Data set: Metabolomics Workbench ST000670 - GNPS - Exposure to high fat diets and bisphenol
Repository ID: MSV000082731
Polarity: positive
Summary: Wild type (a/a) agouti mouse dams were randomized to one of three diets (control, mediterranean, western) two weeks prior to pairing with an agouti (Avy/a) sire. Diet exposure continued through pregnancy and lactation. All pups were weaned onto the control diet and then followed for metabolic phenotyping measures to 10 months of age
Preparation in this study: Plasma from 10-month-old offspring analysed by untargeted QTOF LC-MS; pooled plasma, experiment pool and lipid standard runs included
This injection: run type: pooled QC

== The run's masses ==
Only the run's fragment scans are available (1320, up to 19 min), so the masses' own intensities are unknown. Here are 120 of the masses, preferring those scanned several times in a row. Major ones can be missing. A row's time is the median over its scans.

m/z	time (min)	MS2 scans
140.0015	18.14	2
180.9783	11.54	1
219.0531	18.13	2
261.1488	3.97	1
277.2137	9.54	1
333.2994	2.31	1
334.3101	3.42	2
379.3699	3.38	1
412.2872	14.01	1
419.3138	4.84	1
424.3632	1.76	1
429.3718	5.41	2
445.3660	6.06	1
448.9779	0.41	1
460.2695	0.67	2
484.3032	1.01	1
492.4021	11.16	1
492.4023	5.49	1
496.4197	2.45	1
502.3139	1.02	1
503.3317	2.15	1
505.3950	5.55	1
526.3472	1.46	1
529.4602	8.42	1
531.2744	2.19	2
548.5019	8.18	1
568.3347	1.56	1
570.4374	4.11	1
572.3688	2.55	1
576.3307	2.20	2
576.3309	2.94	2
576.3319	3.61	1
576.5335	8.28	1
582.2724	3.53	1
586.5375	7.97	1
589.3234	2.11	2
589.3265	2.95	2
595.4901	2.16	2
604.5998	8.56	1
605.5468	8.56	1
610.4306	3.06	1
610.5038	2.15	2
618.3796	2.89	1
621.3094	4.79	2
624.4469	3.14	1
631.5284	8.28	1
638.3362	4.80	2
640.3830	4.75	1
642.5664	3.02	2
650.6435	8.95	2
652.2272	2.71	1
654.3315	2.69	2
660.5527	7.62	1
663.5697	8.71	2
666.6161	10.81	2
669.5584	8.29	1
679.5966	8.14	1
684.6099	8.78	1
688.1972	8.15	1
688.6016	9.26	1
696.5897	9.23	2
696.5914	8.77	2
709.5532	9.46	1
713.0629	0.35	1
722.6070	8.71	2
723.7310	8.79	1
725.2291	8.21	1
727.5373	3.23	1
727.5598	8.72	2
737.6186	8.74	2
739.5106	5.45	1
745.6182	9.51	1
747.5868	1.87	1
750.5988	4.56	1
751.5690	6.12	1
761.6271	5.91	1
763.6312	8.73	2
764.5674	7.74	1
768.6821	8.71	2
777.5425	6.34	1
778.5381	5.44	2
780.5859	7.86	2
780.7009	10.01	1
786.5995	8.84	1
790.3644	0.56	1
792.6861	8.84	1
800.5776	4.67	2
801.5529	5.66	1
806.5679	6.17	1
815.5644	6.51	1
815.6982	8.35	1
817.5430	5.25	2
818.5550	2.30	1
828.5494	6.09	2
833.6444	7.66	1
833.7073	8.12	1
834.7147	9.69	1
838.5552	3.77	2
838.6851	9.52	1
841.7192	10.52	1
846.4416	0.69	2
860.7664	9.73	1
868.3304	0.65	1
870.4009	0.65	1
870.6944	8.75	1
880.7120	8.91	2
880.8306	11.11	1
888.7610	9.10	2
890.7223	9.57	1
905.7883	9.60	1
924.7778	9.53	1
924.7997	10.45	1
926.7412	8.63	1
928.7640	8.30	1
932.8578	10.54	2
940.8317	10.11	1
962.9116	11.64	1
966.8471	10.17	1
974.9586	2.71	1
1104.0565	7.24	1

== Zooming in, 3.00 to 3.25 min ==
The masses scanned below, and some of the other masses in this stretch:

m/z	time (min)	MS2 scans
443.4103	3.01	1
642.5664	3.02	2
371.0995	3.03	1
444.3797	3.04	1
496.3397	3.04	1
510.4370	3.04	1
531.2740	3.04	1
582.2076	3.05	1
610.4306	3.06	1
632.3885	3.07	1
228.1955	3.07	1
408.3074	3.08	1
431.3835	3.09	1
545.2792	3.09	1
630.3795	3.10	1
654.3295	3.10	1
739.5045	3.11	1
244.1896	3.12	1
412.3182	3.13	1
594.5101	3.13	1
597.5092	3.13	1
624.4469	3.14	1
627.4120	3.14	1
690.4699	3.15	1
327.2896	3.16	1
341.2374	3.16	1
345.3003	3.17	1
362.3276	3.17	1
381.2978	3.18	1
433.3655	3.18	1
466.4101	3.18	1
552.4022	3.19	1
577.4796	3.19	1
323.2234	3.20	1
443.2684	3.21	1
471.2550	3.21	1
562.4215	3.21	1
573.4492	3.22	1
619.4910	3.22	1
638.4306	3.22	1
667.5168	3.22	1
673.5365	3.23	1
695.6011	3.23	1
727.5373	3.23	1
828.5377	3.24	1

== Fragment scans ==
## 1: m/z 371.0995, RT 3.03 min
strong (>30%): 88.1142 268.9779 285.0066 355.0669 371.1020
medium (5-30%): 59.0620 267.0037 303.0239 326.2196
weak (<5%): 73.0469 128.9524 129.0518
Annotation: Reads as siloxane background ion. Estimated probability 0.95.

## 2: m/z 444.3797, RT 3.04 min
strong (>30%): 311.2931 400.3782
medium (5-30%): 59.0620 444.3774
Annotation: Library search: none. Ranked ion formulas (unconfirmed): C24H50N3O4+ 0.22.

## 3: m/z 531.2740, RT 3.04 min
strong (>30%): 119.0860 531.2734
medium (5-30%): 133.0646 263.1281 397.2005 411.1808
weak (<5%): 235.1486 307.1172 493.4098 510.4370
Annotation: Ion formula probably C33H39O6+. Another ion of the same compound would help confirm this. Estimated probability 0.66.
Annotated peaks:
- m/z 119.0860 C9H11+
- m/z 133.0646 C9H9O+
- m/z 235.1486 C18H19+
- m/z 263.1281 C15H19O4+
- m/z 307.1172 C16H19O6+
- m/z 397.2005 C24H29O5+
- m/z 411.1808 C24H27O6+
- m/z 531.2734 C33H39O6+ precursor

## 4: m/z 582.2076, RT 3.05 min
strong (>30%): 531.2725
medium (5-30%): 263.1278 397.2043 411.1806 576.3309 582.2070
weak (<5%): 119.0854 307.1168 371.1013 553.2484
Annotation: Reads as siloxane background ion. A better scan would help confirm this. Estimated probability 0.93.

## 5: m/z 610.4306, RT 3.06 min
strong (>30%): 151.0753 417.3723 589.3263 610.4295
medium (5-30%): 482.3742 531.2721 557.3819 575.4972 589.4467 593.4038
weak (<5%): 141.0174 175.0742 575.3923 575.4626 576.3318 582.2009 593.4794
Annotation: Ion C34H60NO8+, likely [M+NH4]+ of C34H56O8; structure open. Estimated probability 0.96. Class: Prenol lipids.
Annotated peaks:
- m/z 151.0753 C9H11O2+
- m/z 417.3723 C28H49O2+
- m/z 482.3742 C32H50O3+•
- m/z 557.3819 C34H53O6+ (2 H2O + NH3 lost)
- m/z 593.4038 C34H57O8+ (NH3 lost)
- m/z 610.4295 C34H60NO8+ precursor
Structure candidates for C34H56O8 [M+NH4]+, most likely first:
- Cc1c(OC2OC(C(=O)O)C(O)C(O)C2O)cc2c(c1C)OC(C)(CCCC(C)CCCC(C)CCCC(C)C)CC2 (in silico) 0.18
- something else 0.82

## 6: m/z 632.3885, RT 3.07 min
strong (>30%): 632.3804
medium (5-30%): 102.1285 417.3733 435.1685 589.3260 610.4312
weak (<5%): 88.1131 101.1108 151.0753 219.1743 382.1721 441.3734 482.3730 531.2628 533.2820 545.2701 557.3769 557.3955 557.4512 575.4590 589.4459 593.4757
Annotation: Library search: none. No confident formula. Small ions: 102.1285 C6H16N+, 88.1131 C5H14N+.

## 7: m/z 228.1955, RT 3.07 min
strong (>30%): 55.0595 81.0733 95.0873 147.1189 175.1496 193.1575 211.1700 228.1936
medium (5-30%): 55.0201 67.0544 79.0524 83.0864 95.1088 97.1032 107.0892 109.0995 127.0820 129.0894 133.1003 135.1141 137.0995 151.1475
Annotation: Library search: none. No confident formula. Neutral losses: NH3 to 211.1700. Small ions: 151.1475 C11H19+, 83.0864 C6H11+, 67.0544 C5H7+.

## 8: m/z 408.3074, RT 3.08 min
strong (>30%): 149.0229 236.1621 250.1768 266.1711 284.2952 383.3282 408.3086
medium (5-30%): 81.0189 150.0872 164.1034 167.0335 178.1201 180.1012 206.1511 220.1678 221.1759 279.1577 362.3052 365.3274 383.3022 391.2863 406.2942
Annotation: Ion formula probably C22H43NNaO4+. Estimated probability 0.52.
Annotated peaks:
- m/z 178.1201 C9H17NNaO+
- m/z 180.1012 C10H14NO2+
- m/z 206.1511 C11H21NNaO+
- m/z 220.1678 C12H23NNaO+
- m/z 221.1759 C11H25O4+
- m/z 236.1621 C12H23NNaO2+
- m/z 250.1768 C13H25NNaO2+
- m/z 279.1577 C14H24NaO4+
- m/z 284.2952 C18H38NO+
- m/z 362.3052 C21H41NNaO2+ (CH2O2 lost)
- m/z 408.3086 C22H43NNaO4+ precursor

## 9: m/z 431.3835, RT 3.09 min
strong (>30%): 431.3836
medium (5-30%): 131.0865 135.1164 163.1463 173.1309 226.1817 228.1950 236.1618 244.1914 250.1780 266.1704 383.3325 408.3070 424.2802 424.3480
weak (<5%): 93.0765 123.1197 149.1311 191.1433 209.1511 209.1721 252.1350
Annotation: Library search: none. No confident formula. Small ions: 135.1164 C10H15+, 131.0865 C10H11+.

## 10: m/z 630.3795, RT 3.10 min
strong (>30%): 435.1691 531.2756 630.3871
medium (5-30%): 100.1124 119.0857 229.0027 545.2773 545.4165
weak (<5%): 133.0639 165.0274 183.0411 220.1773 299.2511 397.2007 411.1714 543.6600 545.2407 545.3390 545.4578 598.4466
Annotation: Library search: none. No confident formula. Small ions: 119.0857 C9H11+, 100.1124 C6H14N+.

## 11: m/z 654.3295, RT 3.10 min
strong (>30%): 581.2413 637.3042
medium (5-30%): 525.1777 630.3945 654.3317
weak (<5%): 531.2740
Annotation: [M+NH4]+ of C33H50O8P2; best candidate, uncertain: CC(C)(C)c1ccc(OP2(=O)OCC3(CO2)COP(=O)(Oc2ccc(C(C)(C)C)cc2C(C)(C)C)OC3)c(C(C)(C)C)c1. Estimated probability 0.62.
Annotated peaks:
- m/z 525.1777 C25H35O8P2+
- m/z 581.2413 C29H43O8P2+ (C4H11N lost)
- m/z 637.3042 C33H51O8P2+ (NH3 lost)
- m/z 654.3317 C33H54NO8P2+ precursor
Structure candidates for C33H50O8P2 [M+NH4]+, most likely first:
- CC(C)(C)c1ccc(OP2(=O)OCC3(CO2)COP(=O)(Oc2ccc(C(C)(C)C)cc2C(C)(C)C)OC3)c(C(C)(C)C)c1 0.62
- something else 0.38

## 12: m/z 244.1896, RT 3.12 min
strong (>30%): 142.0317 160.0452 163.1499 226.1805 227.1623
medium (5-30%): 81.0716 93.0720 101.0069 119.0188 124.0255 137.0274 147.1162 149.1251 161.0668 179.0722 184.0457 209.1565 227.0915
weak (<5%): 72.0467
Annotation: Composition C13H26NO3+; not identified further. Much of the strong signal is not assigned to this ion.

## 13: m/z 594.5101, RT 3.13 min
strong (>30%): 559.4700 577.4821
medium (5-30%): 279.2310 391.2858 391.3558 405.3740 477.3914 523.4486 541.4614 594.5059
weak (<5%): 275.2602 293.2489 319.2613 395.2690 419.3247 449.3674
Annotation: Ion C36H68NO5+, likely [M+NH4]+ of C36H64O5; structure open. Estimated probability 0.86.
Annotated peaks:
- m/z 275.2602 C16H35O3+
- m/z 279.2310 C18H31O2+
- m/z 293.2489 C19H33O2+
- m/z 391.3558 C26H47O2+
- m/z 405.3740 C27H49O2+
- m/z 523.4486 C36H59O2+
- m/z 541.4614 C36H61O3+ (2 H2O + NH3 lost)
- m/z 559.4700 C36H63O4+ (H2O + NH3 lost)
- m/z 577.4821 C36H65O5+ (NH3 lost)
- m/z 594.5059 C36H68NO5+ precursor

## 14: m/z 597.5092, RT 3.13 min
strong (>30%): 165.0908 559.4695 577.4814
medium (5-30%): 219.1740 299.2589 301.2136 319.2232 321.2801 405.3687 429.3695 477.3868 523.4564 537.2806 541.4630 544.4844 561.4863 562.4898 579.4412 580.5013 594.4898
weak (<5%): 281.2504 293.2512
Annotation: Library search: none. Ranked ion formulas (unconfirmed): C36H69O6+ 0.89. Top candidate: [M+H]+ of C36H68O6. Under C36H69O6+: fragments: 561.4863 C36H65O4+, 321.2801 C21H37O2+, 299.2589 C18H35O3+, 219.1740 C15H23O+, 165.0908 C10H13O2+.

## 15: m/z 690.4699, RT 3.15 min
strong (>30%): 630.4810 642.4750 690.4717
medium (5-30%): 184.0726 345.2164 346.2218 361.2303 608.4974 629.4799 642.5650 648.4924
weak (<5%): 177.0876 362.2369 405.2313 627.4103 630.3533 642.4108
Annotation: Ion formula probably C36H69NO9P+.

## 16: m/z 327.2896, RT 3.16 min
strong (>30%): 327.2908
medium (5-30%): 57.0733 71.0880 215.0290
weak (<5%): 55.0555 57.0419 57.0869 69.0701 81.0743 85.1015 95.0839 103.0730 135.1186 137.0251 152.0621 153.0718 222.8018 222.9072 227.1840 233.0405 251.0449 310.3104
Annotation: Ion formula probably C20H39O3+.

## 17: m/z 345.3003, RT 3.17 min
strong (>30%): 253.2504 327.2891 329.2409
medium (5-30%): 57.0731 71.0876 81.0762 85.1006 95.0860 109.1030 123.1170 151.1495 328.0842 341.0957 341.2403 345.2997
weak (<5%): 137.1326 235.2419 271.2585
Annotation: Composition C20H41O4+; not identified further. A better scan would help confirm this.

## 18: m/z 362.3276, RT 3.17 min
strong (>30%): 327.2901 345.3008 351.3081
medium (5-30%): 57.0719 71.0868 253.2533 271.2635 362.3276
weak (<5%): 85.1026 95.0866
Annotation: Likely the lipid MG 17:0 (C20H40O4, [M+NH4]+). Estimated probability 0.82.
Annotated peaks:
- m/z 95.0866 C7H11+
- m/z 253.2533 C17H33O+
- m/z 271.2635 C17H35O2+ (C3H9NO2 lost)
- m/z 327.2901 C20H39O3+ (H2O + NH3 lost)
- m/z 345.3008 C20H41O4+ (NH3 lost)
- m/z 362.3276 C20H44NO4+ precursor

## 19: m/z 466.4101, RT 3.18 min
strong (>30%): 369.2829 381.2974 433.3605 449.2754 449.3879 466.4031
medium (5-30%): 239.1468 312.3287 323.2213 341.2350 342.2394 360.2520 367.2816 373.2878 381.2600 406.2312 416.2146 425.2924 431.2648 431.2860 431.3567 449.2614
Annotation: Ion formula probably C25H56NO6+. This spectrum alone may not be enough to confirm it. Much of the strong signal is not assigned to this ion.

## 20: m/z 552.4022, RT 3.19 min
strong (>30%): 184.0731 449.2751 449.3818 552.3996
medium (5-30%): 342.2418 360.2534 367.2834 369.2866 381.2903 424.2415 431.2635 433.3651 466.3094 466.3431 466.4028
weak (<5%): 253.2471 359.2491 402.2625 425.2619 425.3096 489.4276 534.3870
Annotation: A weak lead: LPC 20:0 or its isomer PC O-20:0, C28H58NO7P, [M+H]+.

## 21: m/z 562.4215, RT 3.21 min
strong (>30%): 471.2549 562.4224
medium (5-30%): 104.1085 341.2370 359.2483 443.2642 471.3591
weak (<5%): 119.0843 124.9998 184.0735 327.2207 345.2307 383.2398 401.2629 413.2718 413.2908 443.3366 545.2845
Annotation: Ion formula probably C30H61NO6P+.

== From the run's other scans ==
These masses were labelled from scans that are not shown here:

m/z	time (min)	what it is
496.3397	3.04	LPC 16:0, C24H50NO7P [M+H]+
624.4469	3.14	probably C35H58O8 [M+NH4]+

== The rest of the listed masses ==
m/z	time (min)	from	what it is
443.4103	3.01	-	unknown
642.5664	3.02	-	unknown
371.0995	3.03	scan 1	probably a siloxane background ion
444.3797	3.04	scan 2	unknown
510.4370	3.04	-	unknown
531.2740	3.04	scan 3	tentatively C33H39O6+
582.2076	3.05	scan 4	probably a siloxane background ion
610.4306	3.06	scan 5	probably C34H56O8 [M+NH4]+
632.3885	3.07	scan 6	unknown
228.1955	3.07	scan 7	unknown
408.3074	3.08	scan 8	tentatively C22H43NNaO4+
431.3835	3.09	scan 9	unknown
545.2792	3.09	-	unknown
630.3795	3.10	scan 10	unknown
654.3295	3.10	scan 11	tentatively CC(C)(C)c1ccc(OP2(=O)OCC3(CO2)COP(=O)(Oc2ccc(C(C)(C)C)cc2C(C)(C)C)OC3)c(C(C)(C)C)c1, C33H50O8P2 [M+NH4]+, usually a lab contaminant
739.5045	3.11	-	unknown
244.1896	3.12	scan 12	probably C13H26NO3+ (the spectrum may be mixed)
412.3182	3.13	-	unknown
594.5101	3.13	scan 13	probably C36H64O5 [M+NH4]+
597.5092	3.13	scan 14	unknown
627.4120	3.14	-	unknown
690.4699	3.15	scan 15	tentatively C36H69NO9P+
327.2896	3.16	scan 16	tentatively C20H39O3+
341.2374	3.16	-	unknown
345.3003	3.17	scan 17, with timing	probably [M+H]+ of the molecule that gives 362.3276 (likely MG 17:0)
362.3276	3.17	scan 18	likely MG 17:0, C20H40O4 [M+NH4]+
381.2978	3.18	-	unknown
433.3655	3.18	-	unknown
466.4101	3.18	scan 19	tentatively C25H56NO6+ (the spectrum may be mixed)
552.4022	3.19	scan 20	tentatively LPC 20:0 or its isomer PC O-20:0, C28H58NO7P [M+H]+, often an added standard
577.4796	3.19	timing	probably [M+H]+ of the molecule that gives 594.5101 (C36H64O5)
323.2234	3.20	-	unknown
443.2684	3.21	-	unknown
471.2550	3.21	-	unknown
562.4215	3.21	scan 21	tentatively C30H61NO6P+
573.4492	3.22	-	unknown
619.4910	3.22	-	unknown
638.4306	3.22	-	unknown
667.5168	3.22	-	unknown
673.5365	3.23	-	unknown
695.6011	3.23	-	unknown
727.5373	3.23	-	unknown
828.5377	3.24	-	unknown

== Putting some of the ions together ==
- At 3.13 min, 2 masses probably come from one molecule, C36H64O5: 594.5101 [M+NH4]+ and 577.4796 [M+H]+.
- At 3.17 min, 2 masses probably come from one molecule, likely MG 17:0 (C20H40O4): 362.3276 [M+NH4]+ and 345.3003 [M+H]+.